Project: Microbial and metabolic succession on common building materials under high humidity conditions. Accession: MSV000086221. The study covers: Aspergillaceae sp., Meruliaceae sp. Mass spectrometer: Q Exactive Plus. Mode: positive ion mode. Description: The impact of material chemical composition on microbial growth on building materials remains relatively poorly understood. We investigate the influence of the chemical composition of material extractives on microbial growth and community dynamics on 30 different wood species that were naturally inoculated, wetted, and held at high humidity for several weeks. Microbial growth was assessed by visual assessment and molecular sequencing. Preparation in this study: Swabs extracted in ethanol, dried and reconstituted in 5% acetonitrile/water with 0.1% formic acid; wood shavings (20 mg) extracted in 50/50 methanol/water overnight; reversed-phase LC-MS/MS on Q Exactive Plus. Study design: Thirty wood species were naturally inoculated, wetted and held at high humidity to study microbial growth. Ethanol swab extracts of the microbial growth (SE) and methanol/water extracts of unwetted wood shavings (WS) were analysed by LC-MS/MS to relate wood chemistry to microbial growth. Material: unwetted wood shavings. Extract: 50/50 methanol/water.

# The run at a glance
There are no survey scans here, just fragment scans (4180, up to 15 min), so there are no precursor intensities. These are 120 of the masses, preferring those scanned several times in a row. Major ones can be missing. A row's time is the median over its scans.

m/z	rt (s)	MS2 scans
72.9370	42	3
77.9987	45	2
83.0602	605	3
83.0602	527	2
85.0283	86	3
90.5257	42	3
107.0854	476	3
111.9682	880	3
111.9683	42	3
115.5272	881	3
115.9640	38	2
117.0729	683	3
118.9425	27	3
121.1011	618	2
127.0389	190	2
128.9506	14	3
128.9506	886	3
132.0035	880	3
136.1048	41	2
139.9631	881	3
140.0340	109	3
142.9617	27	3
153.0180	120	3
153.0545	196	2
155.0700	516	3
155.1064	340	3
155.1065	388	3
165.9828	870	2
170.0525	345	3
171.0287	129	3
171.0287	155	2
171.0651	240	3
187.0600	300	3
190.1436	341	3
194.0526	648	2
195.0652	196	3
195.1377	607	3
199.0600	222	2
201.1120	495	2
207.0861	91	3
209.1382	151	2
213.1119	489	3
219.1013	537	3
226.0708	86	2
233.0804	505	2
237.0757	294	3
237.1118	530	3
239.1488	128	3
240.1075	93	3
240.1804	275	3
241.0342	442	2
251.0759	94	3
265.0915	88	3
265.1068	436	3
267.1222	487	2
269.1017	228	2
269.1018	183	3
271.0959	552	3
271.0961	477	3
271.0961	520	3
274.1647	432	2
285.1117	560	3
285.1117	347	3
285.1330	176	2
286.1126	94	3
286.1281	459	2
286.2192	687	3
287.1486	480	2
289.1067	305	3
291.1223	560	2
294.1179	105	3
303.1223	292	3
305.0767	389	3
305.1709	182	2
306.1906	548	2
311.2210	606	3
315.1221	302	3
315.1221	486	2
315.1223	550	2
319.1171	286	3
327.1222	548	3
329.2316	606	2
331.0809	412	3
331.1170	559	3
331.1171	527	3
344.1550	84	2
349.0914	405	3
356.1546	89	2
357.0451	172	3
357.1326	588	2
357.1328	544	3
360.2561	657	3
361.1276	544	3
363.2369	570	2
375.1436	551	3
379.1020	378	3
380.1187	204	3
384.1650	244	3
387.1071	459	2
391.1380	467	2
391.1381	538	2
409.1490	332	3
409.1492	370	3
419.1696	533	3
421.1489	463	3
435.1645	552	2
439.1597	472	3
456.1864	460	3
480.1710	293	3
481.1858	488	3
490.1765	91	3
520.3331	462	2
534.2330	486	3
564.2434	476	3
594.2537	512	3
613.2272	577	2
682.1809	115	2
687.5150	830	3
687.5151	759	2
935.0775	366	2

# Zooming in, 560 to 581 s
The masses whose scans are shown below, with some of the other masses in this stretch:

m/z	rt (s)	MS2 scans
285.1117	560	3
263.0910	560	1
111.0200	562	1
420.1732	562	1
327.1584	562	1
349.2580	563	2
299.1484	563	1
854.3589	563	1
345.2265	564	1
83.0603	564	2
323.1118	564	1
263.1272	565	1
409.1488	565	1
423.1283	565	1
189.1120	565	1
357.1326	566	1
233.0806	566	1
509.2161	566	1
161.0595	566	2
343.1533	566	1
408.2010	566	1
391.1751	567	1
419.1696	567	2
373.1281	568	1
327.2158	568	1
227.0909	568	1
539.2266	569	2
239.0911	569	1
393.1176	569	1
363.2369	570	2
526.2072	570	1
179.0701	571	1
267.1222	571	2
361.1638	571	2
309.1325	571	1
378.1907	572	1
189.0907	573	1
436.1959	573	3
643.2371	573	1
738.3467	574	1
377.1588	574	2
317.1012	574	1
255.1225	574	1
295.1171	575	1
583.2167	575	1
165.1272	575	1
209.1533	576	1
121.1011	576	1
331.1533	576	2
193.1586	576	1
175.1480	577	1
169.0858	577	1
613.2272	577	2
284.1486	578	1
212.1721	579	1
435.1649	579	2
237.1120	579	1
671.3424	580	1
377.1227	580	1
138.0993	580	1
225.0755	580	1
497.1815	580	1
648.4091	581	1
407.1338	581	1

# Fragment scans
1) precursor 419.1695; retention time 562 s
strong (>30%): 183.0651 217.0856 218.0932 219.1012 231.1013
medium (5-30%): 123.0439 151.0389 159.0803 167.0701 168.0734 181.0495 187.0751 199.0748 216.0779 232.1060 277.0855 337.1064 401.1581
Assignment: C22H27O8+; most likely C22H26O8 as [M+H]+. No structure assigned. Estimated probability 0.93.
Peaks: 401.1581 C22H25O7+ (H2O lost); 337.1064 C20H17O5+; 231.1013 C14H15O3+; 219.1012 C13H15O3+; 218.0932 C13H14O3+•; 217.0856 C13H13O3+; 216.0779 C13H12O3+•; 199.0748 C13H11O2+; 187.0751 C12H11O2+; 183.0651 C9H11O4+; 181.0495 C9H9O4+; 167.0701 C9H11O3+; 159.0803 C11H11O+; 151.0389 C8H7O3+; 123.0439 C7H7O2+

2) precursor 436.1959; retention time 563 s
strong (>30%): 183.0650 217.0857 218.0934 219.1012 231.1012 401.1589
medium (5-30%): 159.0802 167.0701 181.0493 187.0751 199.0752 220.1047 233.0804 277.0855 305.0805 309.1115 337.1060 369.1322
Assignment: C22H30NO8+; most likely C22H26O8 as [M+NH4]+. No structure assigned. Estimated probability 1.00.
Peaks: 401.1589 C22H25O7+ (H2O + NH3 lost); 369.1322 C21H21O6+; 337.1060 C20H17O5+; 309.1115 C19H17O4+; 305.0805 C19H13O4+; 233.0804 C13H13O4+; 231.1012 C14H15O3+; 219.1012 C13H15O3+; 218.0934 C13H14O3+•; 217.0857 C13H13O3+; 199.0752 C13H11O2+; 187.0751 C12H11O2+; 183.0650 C9H11O4+; 181.0493 C9H9O4+; 167.0701 C9H11O3+; 159.0802 C11H11O+

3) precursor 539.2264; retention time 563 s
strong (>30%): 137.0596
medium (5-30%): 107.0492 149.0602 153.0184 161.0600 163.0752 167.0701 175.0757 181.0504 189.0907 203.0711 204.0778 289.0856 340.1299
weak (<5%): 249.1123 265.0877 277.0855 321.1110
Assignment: Ion formula C30H35O9+; adduct and structure open. Estimated probability 0.99.
Peaks: 340.1299 C20H20O5+•; 321.1110 C20H17O4+; 289.0856 C19H13O3+; 277.0855 C18H13O3+; 249.1123 C14H17O4+; 189.0907 C12H13O2+; 175.0757 C11H11O2+; 167.0701 C9H11O3+; 163.0752 C10H11O2+; 161.0600 C10H9O2+; 153.0184 C7H5O4+; 149.0602 C9H9O2+; 137.0596 C8H9O2+; 107.0492 C7H7O+

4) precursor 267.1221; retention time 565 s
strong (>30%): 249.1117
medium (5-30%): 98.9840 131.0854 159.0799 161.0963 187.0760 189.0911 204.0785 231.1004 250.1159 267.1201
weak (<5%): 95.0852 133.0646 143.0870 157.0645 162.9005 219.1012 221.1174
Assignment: C14H19O5+; most likely C14H18O5 as [M+H]+. No structure assigned. Estimated probability 0.94.
Peaks: 267.1201 C14H19O5+ precursor; 249.1117 C14H17O4+ (H2O lost); 231.1004 C14H15O3+ (2 H2O lost); 219.1012 C13H15O3+ (CH4O2 lost); 189.0911 C12H13O2+ (C2H6O3 lost); 187.0760 C12H11O2+; 161.0963 C11H13O+; 159.0799 C11H11O+; 131.0854 C10H11+

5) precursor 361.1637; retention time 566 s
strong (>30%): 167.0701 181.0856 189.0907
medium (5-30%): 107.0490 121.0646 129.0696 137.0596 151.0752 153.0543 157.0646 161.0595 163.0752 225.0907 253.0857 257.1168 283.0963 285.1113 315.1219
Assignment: Ion formula C20H25O6+; adduct and structure open. Estimated probability 1.00.
Peaks: 315.1219 C18H19O5+ (C2H6O lost); 285.1113 C17H17O4+ (C3H8O2 lost); 283.0963 C17H15O4+; 257.1168 C16H17O3+; 225.0907 C15H13O2+; 189.0907 C12H13O2+; 181.0856 C10H13O3+; 167.0701 C9H11O3+; 163.0752 C10H11O2+; 161.0595 C10H9O2+; 157.0646 C11H9O+; 153.0543 C8H9O3+; 151.0752 C9H11O2+; 137.0596 C8H9O2+; 129.0696 C10H9+; 121.0646 C8H9O+; 107.0490 C7H7O+

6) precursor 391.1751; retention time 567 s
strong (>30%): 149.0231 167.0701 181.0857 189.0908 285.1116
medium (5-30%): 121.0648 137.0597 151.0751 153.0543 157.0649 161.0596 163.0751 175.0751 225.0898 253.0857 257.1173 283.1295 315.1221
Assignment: C21H27O7+; most likely C21H26O7 as [M+H]+. No structure assigned. Estimated probability 0.97.
Peaks: 315.1221 C18H19O5+ (C3H8O2 lost); 285.1116 C17H17O4+; 257.1173 C16H17O3+; 225.0898 C15H13O2+; 189.0908 C12H13O2+; 181.0857 C10H13O3+; 175.0751 C11H11O2+; 167.0701 C9H11O3+; 163.0751 C10H11O2+; 161.0596 C10H9O2+; 157.0649 C11H9O+; 153.0543 C8H9O3+; 151.0751 C9H11O2+; 149.0231 C8H5O3+; 137.0597 C8H9O2+; 121.0648 C8H9O+

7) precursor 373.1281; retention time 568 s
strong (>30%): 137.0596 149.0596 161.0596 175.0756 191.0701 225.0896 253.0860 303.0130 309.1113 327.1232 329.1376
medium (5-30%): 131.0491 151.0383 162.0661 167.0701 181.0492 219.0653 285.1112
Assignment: Ion formula probably C20H21O7+. Estimated probability 0.82.
Peaks: 329.1376 C19H21O5+ (CO2 lost); 327.1232 C19H19O5+ (CH2O2 lost); 309.1113 C19H17O4+ (CH2O2 + H2O lost); 285.1112 C17H17O4+ (C3H4O3 lost); 253.0860 C16H13O3+; 219.0653 C12H11O4+; 191.0701 C11H11O3+; 181.0492 C9H9O4+; 175.0756 C11H11O2+; 167.0701 C9H11O3+; 161.0596 C10H9O2+; 151.0383 C8H7O3+; 149.0596 C9H9O2+; 137.0596 C8H9O2+; 131.0491 C9H7O+

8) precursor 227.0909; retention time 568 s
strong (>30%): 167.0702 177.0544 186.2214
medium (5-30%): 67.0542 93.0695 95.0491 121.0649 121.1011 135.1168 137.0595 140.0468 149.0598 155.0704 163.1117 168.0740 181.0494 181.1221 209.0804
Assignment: C11H15O5+; most likely C11H14O5 as [M+H]+. No structure assigned. Estimated probability 0.96.
Peaks: 209.0804 C11H13O4+ (H2O lost); 181.0494 C9H9O4+ (C2H6O lost); 177.0544 C10H9O3+; 167.0702 C9H11O3+ (C2H4O2 lost); 155.0704 C8H11O3+ (C3H4O2 lost); 149.0598 C9H9O2+ (C2H6O3 lost); 140.0468 C7H8O3+•; 137.0595 C8H9O2+ (C3H6O3 lost); 121.1011 C9H13+; 121.0649 C8H9O+; 95.0491 C6H7O+; 93.0695 C7H9+; 67.0542 C5H7+

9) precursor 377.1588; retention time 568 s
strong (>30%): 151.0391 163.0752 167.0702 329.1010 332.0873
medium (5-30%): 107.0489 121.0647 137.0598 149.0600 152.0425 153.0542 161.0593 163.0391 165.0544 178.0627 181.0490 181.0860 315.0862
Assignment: Ion formula C20H25O7+; adduct and structure open. Estimated probability 1.00.
Peaks: 329.1010 C18H17O6+; 315.0862 C17H15O6+; 181.0860 C10H13O3+; 181.0490 C9H9O4+; 178.0627 C10H10O3+•; 167.0702 C9H11O3+; 165.0544 C9H9O3+; 163.0752 C10H11O2+; 163.0391 C9H7O3+; 161.0593 C10H9O2+; 153.0542 C8H9O3+; 151.0391 C8H7O3+; 149.0600 C9H9O2+; 137.0598 C8H9O2+; 121.0647 C8H9O+; 107.0489 C7H7O+

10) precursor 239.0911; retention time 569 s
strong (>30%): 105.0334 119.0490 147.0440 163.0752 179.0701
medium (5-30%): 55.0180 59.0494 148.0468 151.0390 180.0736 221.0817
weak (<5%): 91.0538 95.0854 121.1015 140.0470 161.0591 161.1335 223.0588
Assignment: Ion formula C12H15O5+; adduct and structure open. This ion alone may not settle the call. Estimated probability 0.96.
Peaks: 179.0701 C10H11O3+ (C2H4O2 lost); 163.0752 C10H11O2+ (C2H4O3 lost); 151.0390 C8H7O3+ (C4H8O2 lost); 147.0440 C9H7O2+ (C3H8O3 lost); 121.1015 C9H13+; 119.0490 C8H7O+; 105.0334 C7H5O+; 59.0494 C3H7O+; 55.0180 C3H3O+

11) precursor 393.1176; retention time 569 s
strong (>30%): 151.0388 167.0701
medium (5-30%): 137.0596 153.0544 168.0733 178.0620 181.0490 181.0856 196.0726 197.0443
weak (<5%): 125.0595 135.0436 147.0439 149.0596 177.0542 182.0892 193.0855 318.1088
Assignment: C19H21O9+; most likely C19H20O9 as [M+H]+. No structure assigned. Estimated probability 0.91.
Peaks: 197.0443 C9H9O5+; 181.0856 C10H13O3+; 181.0490 C9H9O4+; 178.0620 C10H10O3+•; 167.0701 C9H11O3+; 153.0544 C8H9O3+; 151.0388 C8H7O3+; 149.0596 C9H9O2+; 137.0596 C8H9O2+

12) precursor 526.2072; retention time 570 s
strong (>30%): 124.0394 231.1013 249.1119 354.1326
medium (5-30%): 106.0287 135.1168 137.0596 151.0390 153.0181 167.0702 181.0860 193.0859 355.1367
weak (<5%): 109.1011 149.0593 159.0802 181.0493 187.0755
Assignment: C28H32NO9+; most likely C28H31NO9 as [M+H]+. No structure assigned. Estimated probability 0.96.
Peaks: 354.1326 C20H20NO5+; 249.1119 C14H17O4+; 231.1013 C14H15O3+; 193.0859 C11H13O3+; 181.0860 C10H13O3+; 167.0702 C9H11O3+; 153.0181 C7H5O4+; 151.0390 C8H7O3+; 137.0596 C8H9O2+; 135.1168 C10H15+; 124.0394 C6H6NO2+; 106.0287 C6H4NO+

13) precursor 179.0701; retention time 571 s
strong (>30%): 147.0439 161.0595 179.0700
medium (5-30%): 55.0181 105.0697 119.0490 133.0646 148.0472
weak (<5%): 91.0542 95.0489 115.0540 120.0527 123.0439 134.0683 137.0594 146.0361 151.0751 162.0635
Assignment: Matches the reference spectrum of Coniferyl aldehyde. Formula C10H10O3, ion [M+H]+, structure COc1cc(C=CC=O)ccc1O. Class: Benzenoids / Phenols.
Peaks: 179.0700 C10H11O3+ precursor; 161.0595 C10H9O2+ (H2O lost); 151.0751 C9H11O2+ (CO lost); 147.0439 C9H7O2+ coumaroyl acylium; 137.0594 C8H9O2+ (C2H2O lost); 133.0646 C9H9O+ (CH2O2 lost); 123.0439 C7H7O2+ (C3H4O lost); 119.0490 C8H7O+ (C2H4O2 lost); 115.0540 C9H7+ (CH2O2 + H2O lost); 105.0697 C8H9+ (C2H2O3 lost); 95.0489 C6H7O+ (C4H4O2 lost); 91.0542 C7H7+ benzyl/tropylium; 55.0181 C3H3O+

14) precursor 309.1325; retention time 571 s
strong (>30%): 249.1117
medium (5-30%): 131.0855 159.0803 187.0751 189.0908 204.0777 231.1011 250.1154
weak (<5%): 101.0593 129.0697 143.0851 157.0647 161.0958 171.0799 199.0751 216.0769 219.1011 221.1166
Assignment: C16H21O6+; most likely C16H20O6 as [M+H]+. No structure assigned. Estimated probability 0.94.
Peaks: 249.1117 C14H17O4+ (C2H4O2 lost); 231.1011 C14H15O3+ (C2H6O3 lost); 221.1166 C13H17O3+ (C3H4O3 lost); 189.0908 C12H13O2+; 187.0751 C12H11O2+; 161.0958 C11H13O+; 159.0803 C11H11O+; 131.0855 C10H11+

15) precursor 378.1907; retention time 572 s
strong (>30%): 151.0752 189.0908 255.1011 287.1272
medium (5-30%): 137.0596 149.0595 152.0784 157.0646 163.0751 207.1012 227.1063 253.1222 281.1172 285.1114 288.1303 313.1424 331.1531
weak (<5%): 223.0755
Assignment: Tentatively Dihydrodehydrodiconiferyl alcohol, COc1cc(C2Oc3c(OC)cc(CCCO)cc3C2CO)ccc1O or a related isomer (C20H24O6, [M+NH4]+). Estimated probability 0.63.
Possible structures for C20H24O6 [M+NH4]+ (probability): Dihydrodehydrodiconiferyl alcohol, COc1cc(C2Oc3c(OC)cc(CCCO)cc3C2CO)ccc1O: 0.36; COc1cc(C2Oc3c(OC)cc(C(O)C(C)O)cc3C2C)ccc1O: 0.06; something else: 0.58
Peaks: 331.1531 C19H23O5+ (CH5NO lost); 313.1424 C19H21O4+; 287.1272 C17H19O4+ (C3H9NO2 lost); 285.1114 C17H17O4+; 281.1172 C18H17O3+; 253.1222 C17H17O2+; 227.1063 C15H15O2+; 207.1012 C12H15O3+; 189.0908 C12H13O2+; 163.0751 C10H11O2+; 157.0646 C11H9O+; 151.0752 C9H11O2+; 149.0595 C9H9O2+; 137.0596 C8H9O2+

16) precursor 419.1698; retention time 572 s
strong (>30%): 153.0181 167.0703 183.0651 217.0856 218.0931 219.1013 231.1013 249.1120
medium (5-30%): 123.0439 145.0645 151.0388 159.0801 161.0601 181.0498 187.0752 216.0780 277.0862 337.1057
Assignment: C22H27O8+; most likely C22H26O8 as [M+H]+. No structure assigned. Estimated probability 0.91.
Peaks: 337.1057 C20H17O5+; 249.1120 C14H17O4+; 231.1013 C14H15O3+; 219.1013 C13H15O3+; 218.0931 C13H14O3+•; 217.0856 C13H13O3+; 216.0780 C13H12O3+•; 187.0752 C12H11O2+; 183.0651 C9H11O4+; 181.0498 C9H9O4+; 167.0703 C9H11O3+; 161.0601 C10H9O2+; 159.0801 C11H11O+; 153.0181 C7H5O4+; 151.0388 C8H7O3+; 145.0645 C10H9O+; 123.0439 C7H7O2+

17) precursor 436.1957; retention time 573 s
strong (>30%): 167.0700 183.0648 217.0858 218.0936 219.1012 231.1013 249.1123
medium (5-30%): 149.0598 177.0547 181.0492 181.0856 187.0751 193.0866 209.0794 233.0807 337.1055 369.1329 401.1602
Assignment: C22H30NO8+; most likely C22H26O8 as [M+NH4]+. No structure assigned. Estimated probability 0.99.
Peaks: 401.1602 C22H25O7+ (H2O + NH3 lost); 369.1329 C21H21O6+; 337.1055 C20H17O5+; 249.1123 C14H17O4+; 233.0807 C13H13O4+; 231.1013 C14H15O3+; 219.1012 C13H15O3+; 218.0936 C13H14O3+•; 217.0858 C13H13O3+; 193.0866 C11H13O3+; 187.0751 C12H11O2+; 183.0648 C9H11O4+; 181.0856 C10H13O3+; 181.0492 C9H9O4+; 177.0547 C10H9O3+; 167.0700 C9H11O3+; 149.0598 C9H9O2+

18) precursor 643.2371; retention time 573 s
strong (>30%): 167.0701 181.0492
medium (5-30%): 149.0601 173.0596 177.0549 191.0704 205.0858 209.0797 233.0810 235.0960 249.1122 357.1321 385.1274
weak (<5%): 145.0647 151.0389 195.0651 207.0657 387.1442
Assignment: C33H39O13+; most likely C33H38O13 as [M+H]+. No structure assigned. Estimated probability 0.71. Likely class: Furanoid lignans.
Peaks: 387.1442 C21H23O7+; 385.1274 C21H21O7+; 357.1321 C20H21O6+; 249.1122 C14H17O4+; 235.0960 C13H15O4+; 233.0810 C13H13O4+; 209.0797 C11H13O4+; 207.0657 C11H11O4+; 205.0858 C12H13O3+; 195.0651 C10H11O4+; 191.0704 C11H11O3+; 181.0492 C9H9O4+; 177.0549 C10H9O3+; 173.0596 C11H9O2+; 167.0701 C9H11O3+; 151.0389 C8H7O3+; 149.0601 C9H9O2+; 145.0647 C10H9O+

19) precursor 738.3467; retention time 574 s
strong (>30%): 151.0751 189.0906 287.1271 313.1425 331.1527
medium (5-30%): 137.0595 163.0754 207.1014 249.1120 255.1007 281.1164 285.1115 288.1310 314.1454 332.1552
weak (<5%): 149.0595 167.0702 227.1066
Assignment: Comes out with scan 15, and the two masses fit one molecule, C20H24O6, as [M+NH4]+ there and [2M+NH4]+ here. Tentatively Dihydrodehydrodiconiferyl alcohol, COc1cc(C2Oc3c(OC)cc(CCCO)cc3C2CO)ccc1O or a related isomer (C20H24O6, [2M+NH4]+). This ion alone may not settle the call. Estimated probability 0.57.
Peaks: 331.1527 C19H23O5+; 313.1425 C19H21O4+; 287.1271 C17H19O4+; 285.1115 C17H17O4+; 281.1164 C18H17O3+; 255.1007 C16H15O3+; 249.1120 C14H17O4+; 207.1014 C12H15O3+; 189.0906 C12H13O2+; 167.0702 C9H11O3+; 163.0754 C10H11O2+; 151.0751 C9H11O2+; 149.0595 C9H9O2+; 137.0595 C8H9O2+

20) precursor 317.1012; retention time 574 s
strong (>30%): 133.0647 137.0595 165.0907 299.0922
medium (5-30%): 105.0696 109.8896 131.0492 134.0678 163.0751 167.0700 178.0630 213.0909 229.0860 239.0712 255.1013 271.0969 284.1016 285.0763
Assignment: Ion formula C17H17O6+; adduct and structure open. Estimated probability 0.98.
Peaks: 299.0922 C17H15O5+ (H2O lost); 285.0763 C16H13O5+ (CH4O lost); 271.0969 C16H15O4+ (CH2O2 lost); 255.1013 C16H15O3+ (CH2O3 lost); 239.0712 C15H11O3+ (C2H6O3 lost); 229.0860 C14H13O3+ (C3H4O3 lost); 213.0909 C14H13O2+; 167.0700 C9H11O3+; 165.0907 C10H13O2+; 163.0751 C10H11O2+; 137.0595 C8H9O2+; 133.0647 C9H9O+; 131.0492 C9H7O+; 105.0696 C8H9+

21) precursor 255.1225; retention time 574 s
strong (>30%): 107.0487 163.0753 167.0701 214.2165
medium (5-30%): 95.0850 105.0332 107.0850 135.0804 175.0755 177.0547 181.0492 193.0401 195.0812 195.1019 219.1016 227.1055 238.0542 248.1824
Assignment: C13H19O5+; most likely C13H18O5 as [M+H]+. No structure assigned. Estimated probability 0.92.
Possible structures for C13H18O5 [M+H]+ (probability): COc1cc(CCCOC(C)=O)cc(OC)c1O (in silico): 0.19; something else: 0.81
Peaks: 219.1016 C13H15O3+ (2 H2O lost); 195.1019 C11H15O3+ (C2H4O2 lost); 181.0492 C9H9O4+ (C4H10O lost); 177.0547 C10H9O3+; 175.0755 C11H11O2+; 167.0701 C9H11O3+ (C4H8O2 lost); 163.0753 C10H11O2+ (C3H8O3 lost); 135.0804 C9H11O+; 107.0850 C8H11+; 107.0487 C7H7O+; 105.0332 C7H5O+; 95.0850 C7H11+

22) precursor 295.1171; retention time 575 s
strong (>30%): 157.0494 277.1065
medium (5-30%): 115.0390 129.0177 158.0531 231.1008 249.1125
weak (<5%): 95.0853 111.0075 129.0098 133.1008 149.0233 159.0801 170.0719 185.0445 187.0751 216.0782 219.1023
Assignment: Best formula C15H18O6 as [M+H]+; not identified further.
Peaks: 277.1065 C15H17O5+ (H2O lost); 249.1125 C14H17O4+ (CH2O2 lost); 231.1008 C14H15O3+ (CH2O2 + H2O lost); 187.0751 C12H11O2+; 157.0494 C7H9O4+; 129.0177 C5H5O4+; 115.0390 C5H7O3+

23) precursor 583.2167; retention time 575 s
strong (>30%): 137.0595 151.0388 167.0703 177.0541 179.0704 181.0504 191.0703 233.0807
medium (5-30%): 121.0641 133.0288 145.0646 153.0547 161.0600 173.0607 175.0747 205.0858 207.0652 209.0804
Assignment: Ion formula C31H35O11+; adduct and structure open. Estimated probability 0.98.
Peaks: 233.0807 C13H13O4+; 209.0804 C11H13O4+; 207.0652 C11H11O4+; 205.0858 C12H13O3+; 191.0703 C11H11O3+; 179.0704 C10H11O3+; 177.0541 C10H9O3+; 175.0747 C11H11O2+; 167.0703 C9H11O3+; 161.0600 C10H9O2+; 153.0547 C8H9O3+; 151.0388 C8H7O3+; 145.0646 C10H9O+; 137.0595 C8H9O2+; 133.0288 C8H5O2+; 121.0641 C8H9O+

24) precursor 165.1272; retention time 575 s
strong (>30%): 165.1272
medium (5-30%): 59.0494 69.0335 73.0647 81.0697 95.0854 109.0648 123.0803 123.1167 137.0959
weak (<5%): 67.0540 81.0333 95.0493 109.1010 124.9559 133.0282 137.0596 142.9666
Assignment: Ion formula C11H17O+; adduct and structure open. Estimated probability 1.00.
Peaks: 165.1272 C11H17O+ precursor; 137.0959 C9H13O+ (C2H4 lost); 123.1167 C9H15+ (C2H2O lost); 123.0803 C8H11O+ (C3H6 lost); 109.1010 C8H13+ (C3H4O lost); 109.0648 C7H9O+ (C4H8 lost); 95.0854 C7H11+ (C4H6O lost); 95.0493 C6H7O+ (C5H10 lost); 81.0697 C6H9+ (C5H8O lost); 81.0333 C5H5O+ (C6H12 lost); 73.0647 C4H9O+ (C7H8 lost); 69.0335 C4H5O+ (C7H12 lost); 67.0540 C5H7+ (C6H10O lost); 59.0494 C3H7O+

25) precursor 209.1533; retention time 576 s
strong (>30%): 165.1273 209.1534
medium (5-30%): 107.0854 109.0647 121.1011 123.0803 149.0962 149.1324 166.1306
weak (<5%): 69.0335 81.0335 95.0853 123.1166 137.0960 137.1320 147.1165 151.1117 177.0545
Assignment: Ion formula C13H21O2+; adduct and structure open. Estimated probability 1.00.
Peaks: 209.1534 C13H21O2+ precursor; 165.1273 C11H17O+ (C2H4O lost); 151.1117 C10H15O+ (C3H6O lost); 149.1324 C11H17+ (C2H4O2 lost); 149.0962 C10H13O+ (C3H8O lost); 123.1166 C9H15+ (C4H6O2 lost); 123.0803 C8H11O+ (C5H10O lost); 121.1011 C9H13+ (C4H8O2 lost); 109.0647 C7H9O+; 107.0854 C8H11+; 81.0335 C5H5O+; 69.0335 C4H5O+

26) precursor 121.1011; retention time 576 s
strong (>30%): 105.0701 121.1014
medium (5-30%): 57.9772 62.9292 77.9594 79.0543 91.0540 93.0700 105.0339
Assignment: Ion formula C9H13+; adduct and structure open. Estimated probability 1.00.
Peaks: 121.1014 C9H13+ precursor; 105.0701 C8H9+ (CH4 lost); 93.0700 C7H9+ (C2H4 lost); 91.0540 C7H7+ (C2H6 lost); 79.0543 C6H7+ (C3H6 lost)

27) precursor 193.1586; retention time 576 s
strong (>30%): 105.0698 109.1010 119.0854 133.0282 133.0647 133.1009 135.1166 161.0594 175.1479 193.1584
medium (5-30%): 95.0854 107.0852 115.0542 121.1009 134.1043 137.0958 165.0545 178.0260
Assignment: Ion formula C13H21O+; adduct and structure open. Estimated probability 1.00.
Peaks: 193.1584 C13H21O+ precursor; 175.1479 C13H19+ (H2O lost); 137.0958 C9H13O+ (C4H8 lost); 135.1166 C10H15+ (C3H6O lost); 133.1009 C10H13+ (C3H8O lost); 121.1009 C9H13+ (C4H8O lost); 119.0854 C9H11+ (C4H10O lost); 109.1010 C8H13+ (C5H8O lost); 107.0852 C8H11+ (C5H10O lost); 105.0698 C8H9+ (C5H12O lost); 95.0854 C7H11+ (C6H10O lost)

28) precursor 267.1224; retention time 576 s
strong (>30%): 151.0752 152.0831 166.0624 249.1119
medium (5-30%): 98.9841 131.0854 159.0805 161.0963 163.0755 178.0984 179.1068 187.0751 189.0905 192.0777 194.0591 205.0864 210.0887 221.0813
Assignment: C14H19O5+; most likely C14H18O5 as [M+H]+. No structure assigned. Estimated probability 0.86.
Peaks: 249.1119 C14H17O4+ (H2O lost); 221.0813 C12H13O4+ (C2H6O lost); 210.0887 C11H14O4+•; 205.0864 C12H13O3+ (C2H6O2 lost); 192.0777 C11H12O3+•; 189.0905 C12H13O2+ (C2H6O3 lost); 187.0751 C12H11O2+; 179.1068 C11H15O2+ (C3H4O3 lost); 178.0984 C11H14O2+•; 166.0624 C9H10O3+•; 163.0755 C10H11O2+; 161.0963 C11H13O+; 159.0805 C11H11O+; 152.0831 C9H12O2+•; 151.0752 C9H11O2+; 131.0854 C10H11+

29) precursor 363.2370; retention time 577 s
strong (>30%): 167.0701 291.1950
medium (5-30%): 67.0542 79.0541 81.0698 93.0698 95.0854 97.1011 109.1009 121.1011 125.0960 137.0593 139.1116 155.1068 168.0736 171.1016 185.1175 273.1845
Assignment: Ion formula probably C18H35O7+. This spectrum alone may not be enough to confirm it. Estimated probability 0.67.
Peaks: 291.1950 C18H27O3+; 273.1845 C18H25O2+; 185.1175 C10H17O3+; 171.1016 C9H15O3+; 167.0701 C9H11O3+; 155.1068 C9H15O2+; 139.1116 C9H15O+; 137.0593 C8H9O2+; 125.0960 C8H13O+; 121.1011 C9H13+; 109.1009 C8H13+; 97.1011 C7H13+; 95.0854 C7H11+; 93.0698 C7H9+; 81.0698 C6H9+; 79.0541 C6H7+; 67.0542 C5H7+

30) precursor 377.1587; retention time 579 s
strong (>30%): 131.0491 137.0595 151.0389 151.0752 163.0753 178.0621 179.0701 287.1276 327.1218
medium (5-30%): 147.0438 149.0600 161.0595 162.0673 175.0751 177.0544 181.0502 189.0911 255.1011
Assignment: Ion formula C20H25O7+; adduct and structure open. Estimated probability 1.00.
Peaks: 327.1218 C19H19O5+; 287.1276 C17H19O4+ (C3H6O3 lost); 255.1011 C16H15O3+; 189.0911 C12H13O2+; 181.0502 C9H9O4+; 179.0701 C10H11O3+; 178.0621 C10H10O3+•; 177.0544 C10H9O3+; 175.0751 C11H11O2+; 163.0753 C10H11O2+; 162.0673 C10H10O2+•; 161.0595 C10H9O2+; 151.0752 C9H11O2+; 151.0389 C8H7O3+; 149.0600 C9H9O2+; 147.0438 C9H7O2+; 137.0595 C8H9O2+; 131.0491 C9H7O+

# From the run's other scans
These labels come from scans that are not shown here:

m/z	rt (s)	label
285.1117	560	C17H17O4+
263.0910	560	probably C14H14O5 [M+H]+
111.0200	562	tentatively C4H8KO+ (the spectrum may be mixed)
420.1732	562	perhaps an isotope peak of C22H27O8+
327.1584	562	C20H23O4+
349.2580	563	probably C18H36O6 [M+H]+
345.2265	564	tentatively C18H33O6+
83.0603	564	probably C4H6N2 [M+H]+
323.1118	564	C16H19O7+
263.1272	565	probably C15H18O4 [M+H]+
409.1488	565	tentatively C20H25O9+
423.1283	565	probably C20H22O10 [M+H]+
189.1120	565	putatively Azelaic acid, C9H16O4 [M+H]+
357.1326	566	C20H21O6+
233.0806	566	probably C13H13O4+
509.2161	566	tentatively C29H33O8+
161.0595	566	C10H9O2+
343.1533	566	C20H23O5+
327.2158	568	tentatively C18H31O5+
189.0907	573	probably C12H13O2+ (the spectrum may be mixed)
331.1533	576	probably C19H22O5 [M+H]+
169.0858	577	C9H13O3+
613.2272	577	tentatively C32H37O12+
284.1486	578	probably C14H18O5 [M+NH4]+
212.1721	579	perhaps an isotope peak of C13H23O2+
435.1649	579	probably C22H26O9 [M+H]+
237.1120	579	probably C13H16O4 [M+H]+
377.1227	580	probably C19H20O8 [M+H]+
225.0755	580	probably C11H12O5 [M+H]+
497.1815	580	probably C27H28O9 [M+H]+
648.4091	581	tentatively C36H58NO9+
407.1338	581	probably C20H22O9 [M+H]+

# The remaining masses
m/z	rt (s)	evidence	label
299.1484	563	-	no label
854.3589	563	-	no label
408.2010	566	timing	probably [M+NH4]+ of the molecule that gives 391.1751 (C21H26O7)
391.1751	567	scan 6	probably C21H26O7 [M+H]+
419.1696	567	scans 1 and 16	probably C22H26O8 [M+H]+
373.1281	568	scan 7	tentatively C20H21O7+
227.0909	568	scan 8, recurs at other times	probably C11H14O5 [M+H]+ (perhaps background, or a peak's tail)
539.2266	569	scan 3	C30H35O9+
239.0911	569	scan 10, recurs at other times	probably C12H15O5+ (perhaps background, or a peak's tail)
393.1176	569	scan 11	probably C19H20O9 [M+H]+
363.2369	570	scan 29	tentatively C18H35O7+
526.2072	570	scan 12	probably C28H31NO9 [M+H]+
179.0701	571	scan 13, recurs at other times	putatively Coniferyl aldehyde, C10H10O3 [M+H]+ (perhaps background, or a peak's tail)
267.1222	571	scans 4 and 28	probably C14H18O5 [M+H]+
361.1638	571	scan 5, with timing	probably [M+H]+ of the molecule that gives 378.1907 (tentatively Dihydrodehydrodiconiferyl alcohol or an isomer)
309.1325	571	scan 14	probably C16H20O6 [M+H]+
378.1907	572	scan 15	tentatively Dihydrodehydrodiconiferyl alcohol or an isomer, C20H24O6 [M+NH4]+
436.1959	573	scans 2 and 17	probably C22H26O8 [M+NH4]+
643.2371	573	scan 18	probably C33H38O13 [M+H]+
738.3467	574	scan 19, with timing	probably [2M+NH4]+ of the molecule that gives 378.1907 (tentatively Dihydrodehydrodiconiferyl alcohol or an isomer)
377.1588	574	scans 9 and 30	C20H25O7+
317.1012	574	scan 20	C17H17O6+
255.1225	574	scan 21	probably C13H18O5 [M+H]+
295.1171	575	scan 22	probably C15H18O6 [M+H]+
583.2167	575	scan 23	C31H35O11+
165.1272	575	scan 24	C11H17O+
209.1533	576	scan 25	C13H21O2+
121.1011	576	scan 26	C9H13+
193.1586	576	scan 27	C13H21O+
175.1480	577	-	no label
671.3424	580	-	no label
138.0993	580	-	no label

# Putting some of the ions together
- At 567 s, 2 masses probably come from one molecule, C21H26O7: 391.1751 [M+H]+ and 408.2010 [M+NH4]+.
- At 572 s, 3 masses probably come from one molecule, tentatively Dihydrodehydrodiconiferyl alcohol or an isomer (C20H24O6): 378.1907 [M+NH4]+, 361.1638 [M+H]+ and 738.3467 [2M+NH4]+.